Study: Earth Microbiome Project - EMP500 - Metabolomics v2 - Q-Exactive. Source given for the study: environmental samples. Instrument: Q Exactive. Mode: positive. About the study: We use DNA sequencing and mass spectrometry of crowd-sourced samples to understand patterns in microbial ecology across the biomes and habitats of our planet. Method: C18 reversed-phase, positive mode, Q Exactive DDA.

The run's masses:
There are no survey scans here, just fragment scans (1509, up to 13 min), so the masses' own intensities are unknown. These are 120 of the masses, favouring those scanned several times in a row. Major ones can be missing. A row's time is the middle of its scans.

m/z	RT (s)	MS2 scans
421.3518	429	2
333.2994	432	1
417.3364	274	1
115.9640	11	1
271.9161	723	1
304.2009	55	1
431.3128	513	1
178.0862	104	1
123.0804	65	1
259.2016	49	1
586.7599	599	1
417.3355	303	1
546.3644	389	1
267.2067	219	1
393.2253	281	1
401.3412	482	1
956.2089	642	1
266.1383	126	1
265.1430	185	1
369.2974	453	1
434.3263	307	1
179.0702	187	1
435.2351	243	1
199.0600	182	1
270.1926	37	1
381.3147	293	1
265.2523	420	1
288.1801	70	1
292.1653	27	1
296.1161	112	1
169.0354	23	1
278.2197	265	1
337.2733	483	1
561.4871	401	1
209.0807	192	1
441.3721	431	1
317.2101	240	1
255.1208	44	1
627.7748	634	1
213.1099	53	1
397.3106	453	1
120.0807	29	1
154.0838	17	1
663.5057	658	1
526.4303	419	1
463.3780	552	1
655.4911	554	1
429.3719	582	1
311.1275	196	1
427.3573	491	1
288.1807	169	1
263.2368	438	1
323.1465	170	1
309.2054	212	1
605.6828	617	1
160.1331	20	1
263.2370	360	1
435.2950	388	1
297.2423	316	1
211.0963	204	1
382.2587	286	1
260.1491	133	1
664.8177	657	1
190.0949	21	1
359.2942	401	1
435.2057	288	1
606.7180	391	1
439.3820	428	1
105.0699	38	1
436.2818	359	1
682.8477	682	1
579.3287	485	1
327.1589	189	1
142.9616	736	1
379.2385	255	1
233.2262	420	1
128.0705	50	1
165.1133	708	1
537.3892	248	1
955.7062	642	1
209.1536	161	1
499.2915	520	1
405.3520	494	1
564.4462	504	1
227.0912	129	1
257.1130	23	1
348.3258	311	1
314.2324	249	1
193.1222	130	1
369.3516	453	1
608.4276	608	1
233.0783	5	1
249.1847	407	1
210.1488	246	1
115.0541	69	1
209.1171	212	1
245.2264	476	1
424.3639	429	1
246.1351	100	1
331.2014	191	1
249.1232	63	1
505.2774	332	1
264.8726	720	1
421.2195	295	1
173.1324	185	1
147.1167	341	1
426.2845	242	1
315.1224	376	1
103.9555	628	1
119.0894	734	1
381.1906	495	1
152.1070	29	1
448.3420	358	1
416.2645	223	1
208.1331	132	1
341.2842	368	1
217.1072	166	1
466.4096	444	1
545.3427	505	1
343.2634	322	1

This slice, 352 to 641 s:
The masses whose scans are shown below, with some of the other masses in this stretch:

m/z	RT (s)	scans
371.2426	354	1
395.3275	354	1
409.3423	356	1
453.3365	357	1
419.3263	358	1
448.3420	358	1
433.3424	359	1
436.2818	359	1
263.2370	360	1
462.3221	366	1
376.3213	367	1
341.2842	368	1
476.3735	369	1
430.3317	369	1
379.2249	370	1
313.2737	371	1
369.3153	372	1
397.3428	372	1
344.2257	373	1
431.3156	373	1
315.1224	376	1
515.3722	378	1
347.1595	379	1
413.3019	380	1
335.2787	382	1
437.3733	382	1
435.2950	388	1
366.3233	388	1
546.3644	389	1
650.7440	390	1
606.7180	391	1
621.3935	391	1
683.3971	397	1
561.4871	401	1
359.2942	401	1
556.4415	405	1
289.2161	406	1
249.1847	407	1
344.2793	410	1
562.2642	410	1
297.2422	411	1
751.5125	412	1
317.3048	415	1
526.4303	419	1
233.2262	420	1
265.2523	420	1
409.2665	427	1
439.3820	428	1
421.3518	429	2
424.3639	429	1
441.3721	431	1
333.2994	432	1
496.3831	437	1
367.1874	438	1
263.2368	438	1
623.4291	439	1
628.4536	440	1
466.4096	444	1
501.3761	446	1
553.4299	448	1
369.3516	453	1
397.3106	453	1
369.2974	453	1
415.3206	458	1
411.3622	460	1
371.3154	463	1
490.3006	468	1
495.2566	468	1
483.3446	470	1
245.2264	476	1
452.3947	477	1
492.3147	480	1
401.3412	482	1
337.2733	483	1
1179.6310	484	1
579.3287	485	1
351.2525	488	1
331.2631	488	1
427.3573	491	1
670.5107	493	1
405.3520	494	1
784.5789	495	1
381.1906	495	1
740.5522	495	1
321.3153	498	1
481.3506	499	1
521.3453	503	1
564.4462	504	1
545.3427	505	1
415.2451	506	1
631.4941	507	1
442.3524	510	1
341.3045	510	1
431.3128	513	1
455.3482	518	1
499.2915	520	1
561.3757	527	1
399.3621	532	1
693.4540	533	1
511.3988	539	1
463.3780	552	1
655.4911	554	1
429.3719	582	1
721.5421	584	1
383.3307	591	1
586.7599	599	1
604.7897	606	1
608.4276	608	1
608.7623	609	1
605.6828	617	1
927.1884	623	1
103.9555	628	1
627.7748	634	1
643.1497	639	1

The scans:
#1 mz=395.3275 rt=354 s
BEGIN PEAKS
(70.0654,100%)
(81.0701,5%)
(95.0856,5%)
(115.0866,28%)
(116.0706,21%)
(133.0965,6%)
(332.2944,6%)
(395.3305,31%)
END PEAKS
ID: C23H43N2O3+; most likely C23H42N2O3 as [M+H]+. No structure assigned. Likely class: Carboxylic acids and derivatives.
Annotated peaks:
  70.0654 C4H8N+
  81.0701 C6H9+
  95.0856 C7H11+
  115.0866 C5H11N2O+
  116.0706 C5H10NO2+
  133.0965 C5H13N2O2+
  332.2944 C22H38NO+ loss of CH5NO2
  395.3305 precursor

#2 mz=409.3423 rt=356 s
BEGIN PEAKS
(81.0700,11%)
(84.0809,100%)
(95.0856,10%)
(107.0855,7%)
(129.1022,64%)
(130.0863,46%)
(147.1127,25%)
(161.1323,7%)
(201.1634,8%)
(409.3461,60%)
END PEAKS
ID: Lipid FA 18:2 amide of lysine (C24H44N2O3, [M+H]+), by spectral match.
Annotated peaks:
  81.0700 C6H9+
  84.0809 C5H10N+
  95.0856 C7H11+
  107.0855 C8H11+
  129.1022 C6H13N2O+
  130.0863 C6H12NO2+
  147.1127 C6H15N2O2+
  161.1323 C12H17+
  201.1634 C15H21+
  409.3461 precursor

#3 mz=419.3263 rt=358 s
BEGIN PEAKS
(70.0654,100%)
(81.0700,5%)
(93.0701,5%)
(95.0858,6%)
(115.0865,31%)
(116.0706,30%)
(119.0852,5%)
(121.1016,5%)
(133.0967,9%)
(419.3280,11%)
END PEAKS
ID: C25H43N2O3+; most likely C25H42N2O3 as [M+H]+. No structure assigned. Likely class: Carboxylic acids and derivatives.
Annotated peaks:
  70.0654 C4H8N+
  81.0700 C6H9+
  93.0701 C7H9+
  95.0858 C7H11+
  115.0865 C5H11N2O+
  116.0706 C5H10NO2+
  119.0852 C9H11+
  121.1016 C9H13+
  133.0967 C5H13N2O2+
  419.3280 precursor

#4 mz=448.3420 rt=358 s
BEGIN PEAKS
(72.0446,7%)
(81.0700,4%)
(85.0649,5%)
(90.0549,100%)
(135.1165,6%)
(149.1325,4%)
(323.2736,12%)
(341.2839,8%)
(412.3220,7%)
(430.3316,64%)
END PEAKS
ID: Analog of Lithocholyl 1-Aminopropan-2-ol (CC(O)CNC(=O)CCC(C)C1CCC2C3CCC4CC(O)CCC4(C)C3CCC12C); mass difference +13.9793, +O -H2. 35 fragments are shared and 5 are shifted. So [M+H]+ of C27H45NO4. Suggests CH2 oxidized to a carbonyl. The scaffold is a hypothesis.
Annotated peaks:
  72.0446 C3H6NO+
  81.0700 C6H9+
  85.0649 C5H9O+
  90.0549 C3H8NO2+
  135.1165 C10H15+
  149.1325 C11H17+
  323.2736 C24H35+
  341.2839 C24H37O+ loss of C3H9NO3
  412.3220 C27H42NO2+ loss of 2 H2O
  430.3316 C27H44NO3+ loss of H2O

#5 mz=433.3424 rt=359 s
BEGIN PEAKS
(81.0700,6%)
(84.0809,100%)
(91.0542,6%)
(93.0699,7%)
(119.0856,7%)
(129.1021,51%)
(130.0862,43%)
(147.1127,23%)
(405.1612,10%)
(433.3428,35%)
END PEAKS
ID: [M+H]+ of FA 20:4 amide of lysine, C26H44N2O3; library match, given at the level the spectrum supports. Compound class: N-acyl amide.
Annotated peaks:
  81.0700 C6H9+
  84.0809 C5H10N+
  91.0542 C7H7+
  93.0699 C7H9+
  119.0856 C9H11+
  129.1021 C6H13N2O+
  130.0862 C6H12NO2+
  147.1127 C6H15N2O2+
  433.3428 precursor

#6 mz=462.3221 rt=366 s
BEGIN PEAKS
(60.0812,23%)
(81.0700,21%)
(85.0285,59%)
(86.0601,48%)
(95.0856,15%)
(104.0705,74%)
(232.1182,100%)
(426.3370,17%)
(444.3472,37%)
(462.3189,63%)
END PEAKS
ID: Ion formula probably C27H44NO5+. A better scan would help confirm this.
Annotated peaks:
  60.0812 C3H10N+
  81.0700 C6H9+
  85.0285 C4H5O2+
  86.0601 C4H8NO+
  95.0856 C7H11+
  104.0705 C4H10NO2+
  232.1182 C10H18NO5+
  462.3189 precursor

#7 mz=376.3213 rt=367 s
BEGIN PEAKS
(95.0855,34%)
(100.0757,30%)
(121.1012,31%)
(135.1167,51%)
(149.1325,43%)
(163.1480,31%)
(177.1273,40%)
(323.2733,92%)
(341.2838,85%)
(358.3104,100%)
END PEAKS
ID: [M+H]+ of C24H41NO2; a weak lead is CC(CCC(N)=O)C1CCC2C3CCC4CC(O)CCC4(C)C3CCC12C or something close to it. Likely class: Steroids and steroid derivatives.
Annotated peaks:
  95.0855 C7H11+
  100.0757 C5H10NO+
  121.1012 C9H13+
  135.1167 C10H15+
  149.1325 C11H17+
  163.1480 C12H19+
  177.1273 C12H17O+ loss of C12H25NO
  323.2733 C24H35+ loss of 2 H2O + NH3
  341.2838 C24H37O+ loss of H2O + NH3
  358.3104 C24H40NO+ loss of H2O
Candidates for C24H41NO2 [M+H]+, with the chance of each:
  CC(CCC(N)=O)C1CCC2C3CCC4CC(O)CCC4(C)C3CCC12C (0.36)
  CC(CCC(N)=O)C1CCC2C3C(O)CC4CCCCC4(C)C3CCC12C (0.13)
  something else (0.51)

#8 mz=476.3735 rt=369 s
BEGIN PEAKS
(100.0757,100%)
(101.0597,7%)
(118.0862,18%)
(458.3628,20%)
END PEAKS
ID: Composition C29H50NO4+; not identified further. Likely class: Steroids and steroid derivatives.
Annotated peaks:
  100.0757 C5H10NO+
  101.0597 C5H9O2+
  118.0862 C5H12NO2+
  458.3628 C29H48NO3+ loss of H2O

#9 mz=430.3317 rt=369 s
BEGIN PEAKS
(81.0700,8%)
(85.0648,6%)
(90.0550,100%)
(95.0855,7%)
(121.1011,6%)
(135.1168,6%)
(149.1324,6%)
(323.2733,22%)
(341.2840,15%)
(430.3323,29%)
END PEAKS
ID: [M+H-H2O]+ of C27H45NO4; a weak lead is alaninolithocholic acid, CC(NC(=O)CCC(C)C1CCC2C3CCC4CC(O)CCC4(C)C3CCC12C)C(=O)O or something close to it. Likely class: Steroids and steroid derivatives.
Annotated peaks:
  81.0700 C6H9+
  85.0648 C5H9O+
  90.0550 C3H8NO2+
  95.0855 C7H11+
  121.1011 C9H13+
  135.1168 C10H15+
  149.1324 C11H17+
  323.2733 C24H35+ loss of C3H9NO3
  341.2840 C24H37O+ loss of C3H7NO2
  430.3323 precursor
Candidates for C27H45NO4 [M+H-H2O]+, with the chance of each:
  alaninolithocholic acid, CC(NC(=O)CCC(C)C1CCC2C3CCC4CC(O)CCC4(C)C3CCC12C)C(=O)O (0.40)
  CC(CCC(=O)NCCC(=O)O)C1CCC2C3CCC4CC(O)CCC4(C)C3CCC12C (0.04)
  something else (0.56)

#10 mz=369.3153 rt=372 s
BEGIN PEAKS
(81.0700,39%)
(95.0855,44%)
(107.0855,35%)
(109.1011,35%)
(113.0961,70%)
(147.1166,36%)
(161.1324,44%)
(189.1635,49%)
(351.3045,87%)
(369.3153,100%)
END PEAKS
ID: Level 3: related to the [M+H-H2O]+ ion of 24-oxocholesterol (LMST01010133), CC(C)C(=O)CCC(C)C1CCC2C3CC=C4CC(O)CCC4(C)C3CCC12C, with -CH2 (-14.0157 Da). 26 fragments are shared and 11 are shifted. Ion formula C26H41O+. Treat the relationship as a lead only.
Annotated peaks:
  81.0700 C6H9+
  95.0855 C7H11+
  107.0855 C8H11+
  109.1011 C8H13+
  113.0961 C7H13O+
  147.1166 C11H15+
  161.1324 C12H17+
  189.1635 C14H21+ loss of C12H20O
  351.3045 C26H39+ loss of H2O
  369.3153 precursor

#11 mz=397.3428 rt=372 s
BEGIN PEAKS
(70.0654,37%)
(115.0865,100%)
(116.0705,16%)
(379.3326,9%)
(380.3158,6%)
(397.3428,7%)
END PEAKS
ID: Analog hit: FA 16:1 amide of ornithine | [M+H]+ | delta +28.0313 | +C2H4. 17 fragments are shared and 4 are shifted. Formula C23H44N2O3, [M+H]+. Suggests C2H4 more (chain two carbons longer, or two methyls).
Annotated peaks:
  70.0654 C4H8N+
  115.0865 C5H11N2O+
  116.0705 C5H10NO2+
  379.3326 C23H43N2O2+ loss of H2O
  380.3158 C23H42NO3+ loss of NH3
  397.3428 precursor

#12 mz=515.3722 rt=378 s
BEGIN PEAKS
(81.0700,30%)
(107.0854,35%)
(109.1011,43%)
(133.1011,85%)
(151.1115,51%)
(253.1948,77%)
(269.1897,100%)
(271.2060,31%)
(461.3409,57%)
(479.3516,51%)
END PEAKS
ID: Composition C32H51O5+; not identified further.
Annotated peaks:
  81.0700 C6H9+
  107.0854 C8H11+
  109.1011 C8H13+
  133.1011 C10H13+
  151.1115 C10H15O+
  253.1948 C19H25+
  269.1897 C19H25O+
  271.2060 C19H27O+
  461.3409 C32H45O2+ loss of 3 H2O
  479.3516 C32H47O3+ loss of 2 H2O

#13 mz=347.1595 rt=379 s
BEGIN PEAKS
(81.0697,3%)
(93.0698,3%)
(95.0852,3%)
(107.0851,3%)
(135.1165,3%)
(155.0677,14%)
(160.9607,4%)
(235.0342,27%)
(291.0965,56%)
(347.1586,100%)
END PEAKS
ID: C14H29NaO6P+; most likely C14H29O6P as [M+Na]+. No structure assigned.
Annotated peaks:
  81.0697 C6H9+
  93.0698 C7H9+
  95.0852 C7H11+
  107.0851 C8H11+
  135.1165 C10H15+
  155.0677 C6H12NaO3+ loss of C8H17O3P
  160.9607 C2H3NaO5P+ loss of C12H26O
  235.0342 C6H13NaO6P+ loss of C8H16
  291.0965 C10H21NaO6P+ loss of C4H8
  347.1586 precursor
Candidates for C14H29O6P [M+Na]+, with the chance of each:
  CCCCOC(=O)COP(=O)(OCCCC)OCCCC (in silico) (0.17)
  something else (0.83)

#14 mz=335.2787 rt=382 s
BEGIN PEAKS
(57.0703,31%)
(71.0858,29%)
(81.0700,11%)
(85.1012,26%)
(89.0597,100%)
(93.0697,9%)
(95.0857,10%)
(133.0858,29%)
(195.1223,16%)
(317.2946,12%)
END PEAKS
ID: C18H39O5+; most likely C18H38O5 as [M+H]+. No structure assigned. Likely class: Organooxygen compounds.
Annotated peaks:
  57.0703 C4H9+
  71.0858 C5H11+
  81.0700 C6H9+
  85.1012 C6H13+
  93.0697 C7H9+
  95.0857 C7H11+
  195.1223 C8H19O5+ loss of C10H20
Candidates for C18H38O5 [M+H]+, with the chance of each:
  2-[2-[2-(2-decoxyethoxy)ethoxy]ethoxy]ethanol, CCCCCCCCCCOCCOCCOCCOCCO (0.41)
  something else (0.59)

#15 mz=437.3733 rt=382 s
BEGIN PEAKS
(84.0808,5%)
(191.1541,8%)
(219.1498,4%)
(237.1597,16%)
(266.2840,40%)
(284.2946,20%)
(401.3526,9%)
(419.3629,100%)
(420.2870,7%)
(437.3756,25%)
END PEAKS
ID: Ion formula probably C26H49N2O3+.
Annotated peaks:
  84.0808 C5H10N+
  191.1541 C12H19N2+
  219.1498 C13H19N2O+
  237.1597 C13H21N2O2+
  266.2840 C18H36N+ loss of C8H13NO3
  284.2946 C18H38NO+ loss of C8H11NO2
  401.3526 C26H45N2O+ loss of 2 H2O
  419.3629 C26H47N2O2+ loss of H2O
  437.3756 precursor

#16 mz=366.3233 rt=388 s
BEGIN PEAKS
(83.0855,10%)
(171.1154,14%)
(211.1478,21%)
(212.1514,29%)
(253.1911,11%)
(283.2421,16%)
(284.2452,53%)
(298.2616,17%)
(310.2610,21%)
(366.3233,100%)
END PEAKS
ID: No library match. No confident formula. Precursor loses C4H8 to 310.2610, C5H8 to 298.2616. Small ions: 83.0855 C6H11+.

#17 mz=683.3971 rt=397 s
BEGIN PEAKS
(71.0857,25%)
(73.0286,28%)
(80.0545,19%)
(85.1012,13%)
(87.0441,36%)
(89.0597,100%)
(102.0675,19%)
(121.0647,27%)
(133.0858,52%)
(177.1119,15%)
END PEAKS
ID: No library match. No confident formula. Small ions: 133.0858 C6H13O3+, 121.0647 C8H9O+, 89.0597 C4H9O2+, 87.0441 C4H7O2+, 85.1012 C6H13+, 73.0286 C3H5O2+, 71.0857 C5H11+.

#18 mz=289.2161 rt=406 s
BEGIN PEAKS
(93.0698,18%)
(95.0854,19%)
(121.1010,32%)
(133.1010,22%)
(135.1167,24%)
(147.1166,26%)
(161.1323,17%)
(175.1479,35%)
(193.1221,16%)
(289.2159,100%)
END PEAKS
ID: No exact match. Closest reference: FA 20:4;O ([M+H-H2O]+ 303.2319), shifted by -14.0157 (-CH2). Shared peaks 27, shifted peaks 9. That gives C19H29O2+. The formula is firmer than the structure.
Annotated peaks:
  93.0698 C7H9+ loss of C12H20O2
  95.0854 C7H11+ loss of C12H18O2
  121.1010 C9H13+ loss of C10H16O2
  133.1010 C10H13+ loss of C9H16O2
  135.1167 C10H15+ loss of C9H14O2
  147.1166 C11H15+ loss of C8H14O2
  161.1323 C12H17+ loss of C7H12O2
  175.1479 C13H19+ loss of C6H10O2
  193.1221 C12H17O2+ loss of C7H12
  289.2159 precursor

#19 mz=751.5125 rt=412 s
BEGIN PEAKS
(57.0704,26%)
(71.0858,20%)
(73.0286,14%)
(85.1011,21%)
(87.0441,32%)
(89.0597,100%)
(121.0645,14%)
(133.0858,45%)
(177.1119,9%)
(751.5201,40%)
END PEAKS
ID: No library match. Ranked ion formulas (unconfirmed): C39H76O11P+ 0.21. Small ions: 133.0858 C6H13O3+, 121.0645 C8H9O+, 89.0597 C4H9O2+, 87.0441 C4H7O2+, 85.1011 C6H13+, 73.0286 C3H5O2+, 71.0858 C5H11+.

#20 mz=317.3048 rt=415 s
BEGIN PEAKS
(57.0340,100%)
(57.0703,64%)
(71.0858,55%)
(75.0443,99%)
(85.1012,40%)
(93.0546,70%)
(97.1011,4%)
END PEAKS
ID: Tentative: MG O-16:0 (C19H40O3, [M+H]+).
Annotated peaks:
  57.0340 C3H5O+
  57.0703 C4H9+
  71.0858 C5H11+
  75.0443 C3H7O2+
  85.1012 C6H13+
  93.0546 C3H9O3+
  97.1011 C7H13+

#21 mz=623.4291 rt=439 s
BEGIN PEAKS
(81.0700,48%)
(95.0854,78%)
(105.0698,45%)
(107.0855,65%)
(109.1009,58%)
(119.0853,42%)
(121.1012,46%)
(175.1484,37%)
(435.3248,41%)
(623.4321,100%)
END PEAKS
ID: Composition C39H59O6+; not identified further.
Annotated peaks:
  81.0700 C6H9+
  95.0854 C7H11+
  105.0698 C8H9+
  107.0855 C8H11+
  109.1009 C8H13+
  119.0853 C9H11+
  121.1012 C9H13+
  175.1484 C13H19+
  435.3248 C30H43O2+ loss of C9H16O4
  623.4321 precursor

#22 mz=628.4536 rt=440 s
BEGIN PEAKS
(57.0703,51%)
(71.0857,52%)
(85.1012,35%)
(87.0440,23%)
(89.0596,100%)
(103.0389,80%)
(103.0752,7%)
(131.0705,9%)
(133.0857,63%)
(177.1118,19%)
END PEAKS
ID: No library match. No confident formula. Small ions: 133.0857 C6H13O3+, 131.0705 C6H11O3+, 103.0752 C5H11O2+, 103.0389 C4H7O3+, 89.0596 C4H9O2+, 87.0440 C4H7O2+, 85.1012 C6H13+, 71.0857 C5H11+, 57.0703 C4H9+.

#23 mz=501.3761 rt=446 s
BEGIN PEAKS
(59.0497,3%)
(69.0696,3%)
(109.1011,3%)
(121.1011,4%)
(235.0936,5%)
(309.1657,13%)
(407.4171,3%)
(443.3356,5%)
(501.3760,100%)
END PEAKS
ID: Composition C26H54NaO7+; not identified further. Another ion of the same compound would help confirm this.

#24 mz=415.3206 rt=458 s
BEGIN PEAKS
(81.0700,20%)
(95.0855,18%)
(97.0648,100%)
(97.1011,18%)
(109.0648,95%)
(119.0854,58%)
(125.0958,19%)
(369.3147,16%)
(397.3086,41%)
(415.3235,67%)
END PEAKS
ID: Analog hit: Testosterone cypionate | CC12CCC(=O)C=C1CCC1C2CCC2(C)C(OC(=O)CCC3CCCC3)CCC12 | [M+H]+ | delta +2.0157 | +H2. 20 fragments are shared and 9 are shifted. Likely C27H42O3, observed as [M+H]+. The scaffold is a hypothesis.
Annotated peaks:
  81.0700 C6H9+
  95.0855 C7H11+
  97.0648 C6H9O+
  97.1011 C7H13+
  109.0648 C7H9O+
  119.0854 C9H11+
  125.0958 C8H13O+
  415.3235 precursor

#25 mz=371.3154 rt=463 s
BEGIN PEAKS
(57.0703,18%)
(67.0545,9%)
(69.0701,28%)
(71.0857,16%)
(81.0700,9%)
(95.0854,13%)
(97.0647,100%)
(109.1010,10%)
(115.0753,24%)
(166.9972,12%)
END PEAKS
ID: C22H43O4+; most likely C22H42O4 as [M+H]+. No structure assigned.
Annotated peaks:
  57.0703 C4H9+
  67.0545 C5H7+
  69.0701 C5H9+
  71.0857 C5H11+
  81.0700 C6H9+
  95.0854 C7H11+
  97.0647 C6H9O+
  109.1010 C8H13+
  115.0753 C6H11O2+

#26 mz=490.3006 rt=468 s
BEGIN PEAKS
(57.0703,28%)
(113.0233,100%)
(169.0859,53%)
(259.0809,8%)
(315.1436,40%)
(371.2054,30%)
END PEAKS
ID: C24H44NO9+; most likely C24H40O9 as [M+NH4]+. No structure assigned. Likely class: Carboxylic acids and derivatives.
Annotated peaks:
  57.0703 C4H9+
  113.0233 C5H5O3+
  169.0859 C9H13O3+
  259.0809 C11H15O7+
  315.1436 C15H23O7+ loss of C9H21NO2
  371.2054 C19H31O7+ loss of C5H13NO2
Candidates for C24H40O9 [M+NH4]+, with the chance of each:
  tetrakis(2-methylpropyl) oxolane-2,3,4,5-tetracarboxylate, CC(C)COC(=O)C1OC(C(=O)OCC(C)C)C(C(=O)OCC(C)C)C1C(=O)OCC(C)C (0.10)
  tetrabutyl oxolane-2,3,4,5-tetracarboxylate, CCCCOC(=O)C1OC(C(=O)OCCCC)C(C(=O)OCCCC)C1C(=O)OCCCC (0.08)
  something else (0.82)

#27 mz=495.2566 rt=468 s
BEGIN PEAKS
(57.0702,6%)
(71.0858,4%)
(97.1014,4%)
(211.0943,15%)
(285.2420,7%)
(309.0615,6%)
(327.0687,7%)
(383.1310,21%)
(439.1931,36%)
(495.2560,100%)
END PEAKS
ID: Appears at about the same time as scan 26, and the two masses fit one molecule, C24H40O9, as [M+NH4]+ there and [M+Na]+ here. The ion is then C24H40NaO9+.
Annotated peaks:
  57.0702 C4H9+
  71.0858 C5H11+
  97.1014 C7H13+
  211.0943 C9H16NaO4+
  285.2420 C17H33O3+
  327.0687 C12H16NaO9+ loss of C12H24
  383.1310 C16H24NaO9+ loss of C8H16
  439.1931 C20H32NaO9+ loss of C4H8
  495.2560 precursor

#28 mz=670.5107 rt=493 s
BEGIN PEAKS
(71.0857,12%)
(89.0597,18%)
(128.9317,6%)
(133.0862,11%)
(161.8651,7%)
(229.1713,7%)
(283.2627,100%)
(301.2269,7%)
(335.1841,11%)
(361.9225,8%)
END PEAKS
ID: C34H72NO11+; most likely C34H68O11 as [M+NH4]+. No structure assigned.
Annotated peaks:
  71.0857 C5H11+
  89.0597 C4H9O2+
  133.0862 C6H13O3+
  283.2627 C18H35O2+
  335.1841 C19H27O5+
Candidates for C34H68O11 [M+NH4]+, with the chance of each:
  CCCCCCCCCCCCCCCC(=O)OCCOCCOCCOCCOCCOCCOCCOCCOCCO (0.51)
  something else (0.49)

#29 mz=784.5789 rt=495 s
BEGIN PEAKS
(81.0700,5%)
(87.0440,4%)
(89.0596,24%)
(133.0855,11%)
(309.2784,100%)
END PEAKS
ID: C40H82NO13+; most likely C40H78O13 as [M+NH4]+. No structure assigned.
Annotated peaks:
  81.0700 C6H9+
  87.0440 C4H7O2+
  89.0596 C4H9O2+
  133.0855 C6H13O3+
  309.2784 C20H37O2+
Candidates for C40H78O13 [M+NH4]+, with the chance of each:
  CCCCCCCCC=CCCCCCCCC(=O)OCCOCCOCCOCCOCCOCCOCCOCCOCCOCCOCCO (in silico) (0.20)
  something else (0.80)

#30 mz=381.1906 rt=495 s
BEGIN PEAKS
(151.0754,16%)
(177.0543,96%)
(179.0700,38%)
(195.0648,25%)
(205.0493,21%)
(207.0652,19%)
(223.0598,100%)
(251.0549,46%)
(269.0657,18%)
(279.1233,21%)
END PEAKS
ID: Ion formula probably C20H29O7+.
Annotated peaks:
  151.0754 C9H11O2+
  177.0543 C10H9O3+
  179.0700 C10H11O3+
  195.0648 C10H11O4+ loss of C10H18O3
  205.0493 C11H9O4+ loss of C9H20O3
  207.0652 C11H11O4+ loss of C9H18O3
  223.0598 C11H11O5+ loss of C9H18O2
  251.0549 C12H11O6+ loss of C8H18O
  269.0657 C12H13O7+ loss of C8H16
  279.1233 C15H19O5+ loss of C5H10O2

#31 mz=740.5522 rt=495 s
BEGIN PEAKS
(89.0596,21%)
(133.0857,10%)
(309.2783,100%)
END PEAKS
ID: C38H78NO12+; most likely C38H74O12 as [M+NH4]+. No structure assigned. Likely class: Fatty Acyls.
Annotated peaks:
  89.0596 C4H9O2+
  133.0857 C6H13O3+
  309.2783 C20H37O2+
Candidates for C38H74O12 [M+NH4]+, with the chance of each:
  CCCCCCCCC=CCCCCCCCC(=O)OCCOCCOCCOCCOCCOCCOCCOCCOCCOCCO (in silico) (0.22)
  something else (0.78)

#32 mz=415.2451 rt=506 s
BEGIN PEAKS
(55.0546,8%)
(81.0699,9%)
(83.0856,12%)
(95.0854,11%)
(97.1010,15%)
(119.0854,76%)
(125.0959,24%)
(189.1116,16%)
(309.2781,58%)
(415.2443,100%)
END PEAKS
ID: Ion formula probably C23H36NaO5+. Another ion of the same compound would help confirm this.
Annotated peaks:
  55.0546 C4H7+
  81.0699 C6H9+
  83.0856 C6H11+
  95.0854 C7H11+
  97.1010 C7H13+
  119.0854 C9H11+
  125.0959 C8H13O+
  189.1116 C9H17O4+
  415.2443 precursor

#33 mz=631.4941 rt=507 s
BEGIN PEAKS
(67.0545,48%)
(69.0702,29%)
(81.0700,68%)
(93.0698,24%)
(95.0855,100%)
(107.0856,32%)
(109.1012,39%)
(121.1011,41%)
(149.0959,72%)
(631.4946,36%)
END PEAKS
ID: The ion is best explained as C39H67O6+.
Annotated peaks:
  67.0545 C5H7+
  69.0702 C5H9+
  81.0700 C6H9+
  93.0698 C7H9+
  95.0855 C7H11+
  107.0856 C8H11+
  109.1012 C8H13+
  121.1011 C9H13+
  149.0959 C10H13O+
  631.4946 precursor

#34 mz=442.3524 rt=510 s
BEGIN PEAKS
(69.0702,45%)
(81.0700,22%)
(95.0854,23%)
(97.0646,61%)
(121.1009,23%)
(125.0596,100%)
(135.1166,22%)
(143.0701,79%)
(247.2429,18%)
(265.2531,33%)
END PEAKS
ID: Composition C25H48NO5+; not identified further.
Annotated peaks:
  69.0702 C5H9+
  81.0700 C6H9+
  95.0854 C7H11+
  97.0646 C6H9O+
  121.1009 C9H13+
  125.0596 C7H9O2+
  135.1166 C10H15+
  143.0701 C7H11O3+
  265.2531 C18H33O+ loss of C7H15NO4

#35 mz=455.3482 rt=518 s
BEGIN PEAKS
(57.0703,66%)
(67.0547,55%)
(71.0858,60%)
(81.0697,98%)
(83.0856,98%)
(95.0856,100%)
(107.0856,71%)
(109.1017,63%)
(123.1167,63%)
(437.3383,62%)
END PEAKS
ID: Formula C25H46N2O5 ([M+H]+), rings plus double bonds: 4. No structure assigned.
Annotated peaks:
  57.0703 C4H9+
  67.0547 C5H7+
  71.0858 C5H11+
  81.0697 C6H9+
  83.0856 C6H11+
  95.0856 C7H11+
  107.0856 C8H11+
  109.1017 C8H13+
  123.1167 C9H15+
  437.3383 C25H45N2O4+ loss of H2O

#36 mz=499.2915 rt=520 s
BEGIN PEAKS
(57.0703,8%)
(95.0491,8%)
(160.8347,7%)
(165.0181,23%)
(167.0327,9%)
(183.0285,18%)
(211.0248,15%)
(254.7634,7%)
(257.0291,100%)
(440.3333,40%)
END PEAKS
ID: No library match. No confident formula. Small ions: 95.0491 C6H7O+, 57.0703 C4H9+.

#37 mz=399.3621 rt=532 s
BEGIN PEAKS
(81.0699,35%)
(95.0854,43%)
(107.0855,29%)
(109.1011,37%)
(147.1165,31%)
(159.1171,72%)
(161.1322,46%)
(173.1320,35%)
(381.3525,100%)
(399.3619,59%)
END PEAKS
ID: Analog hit: 7alpha-Hydroxycholesterol | CC(C)CCCC(C)C1CCC2C3C(O)C=C4CC(O)CCC4(C)C3CCC12C | [M+H-H2O]+ | delta +14.0157 | +CH2. 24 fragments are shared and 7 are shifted. Ion formula C28H47O+. Reads as one more CH2 (methylated form or homolog). The formula is firmer than the structure.
Annotated peaks:
  81.0699 C6H9+
  95.0854 C7H11+
  107.0855 C8H11+
  109.1011 C8H13+
  147.1165 C11H15+
  159.1171 C12H15+
  161.1322 C12H17+
  173.1320 C13H17+
  381.3525 C28H45+ loss of H2O
  399.3619 precursor

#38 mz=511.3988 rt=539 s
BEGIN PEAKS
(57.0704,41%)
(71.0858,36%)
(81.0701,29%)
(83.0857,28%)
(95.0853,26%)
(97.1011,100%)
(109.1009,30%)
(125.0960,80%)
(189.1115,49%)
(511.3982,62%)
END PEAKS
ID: Ion formula probably C30H55O6+. Likely class: Glycerolipids.
Annotated peaks:
  57.0704 C4H9+
  71.0858 C5H11+
  81.0701 C6H9+
  83.0857 C6H11+
  95.0853 C7H11+
  97.1011 C7H13+
  109.1009 C8H13+
  125.0960 C8H13O+
  189.1115 C9H17O4+
  511.3982 precursor

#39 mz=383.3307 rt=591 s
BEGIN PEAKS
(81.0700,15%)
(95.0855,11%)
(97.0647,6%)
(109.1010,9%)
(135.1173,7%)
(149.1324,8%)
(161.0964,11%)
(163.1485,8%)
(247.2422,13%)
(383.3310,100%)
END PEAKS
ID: [M+H]+ of C27H42O; best candidate, uncertain: Cholest-4,6-Dien-3-One, CC(C)CCCC(C)C1CCC2C3C=CC4=CC(=O)CCC4(C)C3CCC12C. Likely class: Steroids and steroid derivatives.
Annotated peaks:
  81.0700 C6H9+
  95.0855 C7H11+
  97.0647 C6H9O+
  109.1010 C8H13+
  135.1173 C10H15+
  149.1324 C11H17+
  161.0964 C11H13O+
  163.1485 C12H19+
  247.2422 C18H31+ loss of C9H12O
  383.3310 precursor
Candidates for C27H42O [M+H]+, with the chance of each:
  Cholest-4,6-Dien-3-One, CC(C)CCCC(C)C1CCC2C3C=CC4=CC(=O)CCC4(C)C3CCC12C (0.64)
  3,5-cholestadien-7-one, CC(C)CCCC(C)C1CCC2C3C(=O)C=C4C=CCCC4(C)C3CCC12C (0.10)
  something else (0.26)

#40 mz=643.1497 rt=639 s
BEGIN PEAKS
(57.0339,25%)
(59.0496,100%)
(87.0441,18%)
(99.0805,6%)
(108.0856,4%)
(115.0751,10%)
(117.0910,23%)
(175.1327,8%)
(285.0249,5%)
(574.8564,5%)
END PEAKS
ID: Best formula C27H30O18 as [M+H]+; not identified further.
Annotated peaks:
  57.0339 C3H5O+
  59.0496 C3H7O+
  87.0441 C4H7O2+
  99.0805 C6H11O+
  115.0751 C6H11O2+
  117.0910 C6H13O2+
  175.1327 C9H19O3+
  285.0249 C11H9O9+

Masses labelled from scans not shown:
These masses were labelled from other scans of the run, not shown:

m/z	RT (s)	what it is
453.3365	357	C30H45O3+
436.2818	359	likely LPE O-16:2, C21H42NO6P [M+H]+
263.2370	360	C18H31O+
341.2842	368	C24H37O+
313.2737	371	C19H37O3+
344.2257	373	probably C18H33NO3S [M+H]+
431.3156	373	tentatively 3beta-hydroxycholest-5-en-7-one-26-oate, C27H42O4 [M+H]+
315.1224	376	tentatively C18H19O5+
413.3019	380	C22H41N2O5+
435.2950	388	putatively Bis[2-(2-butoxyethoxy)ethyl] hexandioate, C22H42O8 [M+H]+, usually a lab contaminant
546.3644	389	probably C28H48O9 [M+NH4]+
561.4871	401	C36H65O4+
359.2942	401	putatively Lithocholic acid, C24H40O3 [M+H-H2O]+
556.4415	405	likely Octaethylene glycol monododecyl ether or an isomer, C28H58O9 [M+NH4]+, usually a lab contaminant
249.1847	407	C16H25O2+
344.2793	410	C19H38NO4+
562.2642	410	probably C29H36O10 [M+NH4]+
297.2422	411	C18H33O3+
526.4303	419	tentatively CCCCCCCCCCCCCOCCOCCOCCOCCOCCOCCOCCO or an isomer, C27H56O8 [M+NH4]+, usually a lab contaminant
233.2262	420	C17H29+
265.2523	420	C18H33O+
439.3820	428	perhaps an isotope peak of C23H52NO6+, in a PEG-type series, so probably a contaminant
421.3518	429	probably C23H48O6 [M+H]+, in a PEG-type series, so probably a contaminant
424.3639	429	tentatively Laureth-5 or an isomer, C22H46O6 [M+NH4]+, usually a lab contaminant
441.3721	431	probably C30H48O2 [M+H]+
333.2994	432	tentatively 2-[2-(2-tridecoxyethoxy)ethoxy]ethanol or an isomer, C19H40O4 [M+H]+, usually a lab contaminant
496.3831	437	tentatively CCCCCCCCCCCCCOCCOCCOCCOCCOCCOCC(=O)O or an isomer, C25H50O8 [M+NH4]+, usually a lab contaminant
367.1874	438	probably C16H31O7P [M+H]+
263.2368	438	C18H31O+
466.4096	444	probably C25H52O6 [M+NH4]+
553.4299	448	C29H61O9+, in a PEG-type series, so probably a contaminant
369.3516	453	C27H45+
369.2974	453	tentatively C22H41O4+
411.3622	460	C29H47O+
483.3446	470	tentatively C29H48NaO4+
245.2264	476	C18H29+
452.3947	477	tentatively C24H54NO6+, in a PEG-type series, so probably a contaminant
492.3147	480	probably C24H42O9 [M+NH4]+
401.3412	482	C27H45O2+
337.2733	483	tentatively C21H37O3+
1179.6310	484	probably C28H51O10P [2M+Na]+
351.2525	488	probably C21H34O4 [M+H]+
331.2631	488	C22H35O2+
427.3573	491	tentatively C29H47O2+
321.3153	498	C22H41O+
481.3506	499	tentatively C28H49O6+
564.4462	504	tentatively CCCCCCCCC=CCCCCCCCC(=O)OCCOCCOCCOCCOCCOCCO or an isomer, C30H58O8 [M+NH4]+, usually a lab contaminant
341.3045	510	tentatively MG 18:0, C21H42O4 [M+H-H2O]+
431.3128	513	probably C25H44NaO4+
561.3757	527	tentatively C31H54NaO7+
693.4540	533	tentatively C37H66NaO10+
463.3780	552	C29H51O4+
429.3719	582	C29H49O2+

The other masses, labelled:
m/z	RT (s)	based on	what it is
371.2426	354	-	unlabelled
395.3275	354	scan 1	probably C23H42N2O3 [M+H]+
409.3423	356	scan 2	putatively FA 18:2 amide of lysine, C24H44N2O3 [M+H]+
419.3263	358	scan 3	probably C25H42N2O3 [M+H]+
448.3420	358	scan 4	probably C27H45NO4 [M+H]+
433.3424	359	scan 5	putatively FA 20:4 amide of lysine, C26H44N2O3 [M+H]+
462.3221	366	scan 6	tentatively C27H44NO5+
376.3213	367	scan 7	tentatively CC(CCC(N)=O)C1CCC2C3CCC4CC(O)CCC4(C)C3CCC12C or an isomer, C24H41NO2 [M+H]+
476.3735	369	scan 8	C29H50NO4+
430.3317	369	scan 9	tentatively alaninolithocholic acid or an isomer, C27H45NO4 [M+H-H2O]+
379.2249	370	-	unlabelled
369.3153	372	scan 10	C26H41O+
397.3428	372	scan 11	probably C23H44N2O3 [M+H]+
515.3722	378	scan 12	C32H51O5+
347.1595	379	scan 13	probably C14H29O6P [M+Na]+
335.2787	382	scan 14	probably C18H38O5 [M+H]+
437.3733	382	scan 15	tentatively C26H49N2O3+
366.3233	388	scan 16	unlabelled
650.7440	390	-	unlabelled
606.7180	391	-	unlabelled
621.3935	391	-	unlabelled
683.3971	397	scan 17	unlabelled
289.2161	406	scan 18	C19H29O2+
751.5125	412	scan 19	unlabelled
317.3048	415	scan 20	tentatively MG O-16:0 or an isomer, C19H40O3 [M+H]+
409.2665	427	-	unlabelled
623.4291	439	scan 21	C39H59O6+
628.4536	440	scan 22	unlabelled
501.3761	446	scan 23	probably C26H54NaO7+
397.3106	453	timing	probably [M+H-H2O]+ of the molecule that gives 415.3206 (C27H42O3)
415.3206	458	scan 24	probably C27H42O3 [M+H]+
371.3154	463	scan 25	probably C22H42O4 [M+H]+
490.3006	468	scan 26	probably C24H40O9 [M+NH4]+
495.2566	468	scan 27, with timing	probably [M+Na]+ of the molecule that gives 490.3006 (C24H40O9)
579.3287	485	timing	probably [M+H]+ of the molecule that gives 1179.6310 (C28H51O10P)
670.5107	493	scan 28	probably C34H68O11 [M+NH4]+
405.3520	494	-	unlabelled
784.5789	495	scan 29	probably C40H78O13 [M+NH4]+
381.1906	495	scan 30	tentatively C20H29O7+
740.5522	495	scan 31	probably C38H74O12 [M+NH4]+
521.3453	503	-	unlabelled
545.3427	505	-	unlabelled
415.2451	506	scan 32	tentatively C23H36NaO5+
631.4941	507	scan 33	C39H67O6+
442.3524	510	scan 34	C25H48NO5+
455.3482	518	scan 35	probably C25H46N2O5 [M+H]+
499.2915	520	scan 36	unlabelled
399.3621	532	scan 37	C28H47O+
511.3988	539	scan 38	tentatively C30H55O6+
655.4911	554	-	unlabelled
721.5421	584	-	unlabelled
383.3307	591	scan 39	tentatively Cholest-4,6-Dien-3-One, C27H42O [M+H]+
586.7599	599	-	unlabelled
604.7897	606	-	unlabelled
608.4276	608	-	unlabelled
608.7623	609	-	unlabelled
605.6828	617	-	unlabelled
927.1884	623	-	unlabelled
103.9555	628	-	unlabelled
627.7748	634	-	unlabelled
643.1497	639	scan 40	probably C27H30O18 [M+H]+

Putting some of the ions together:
- At 458 s, 2 masses probably come from one molecule, C27H42O3: 415.3206 [M+H]+ and 397.3106 [M+H-H2O]+.
- At 468 s, 2 masses probably come from one molecule, C24H40O9: 490.3006 [M+NH4]+ and 495.2566 [M+Na]+.
- At 484 s, 2 masses probably come from one molecule, C28H51O10P: 1179.6310 [2M+Na]+ and 579.3287 [M+H]+.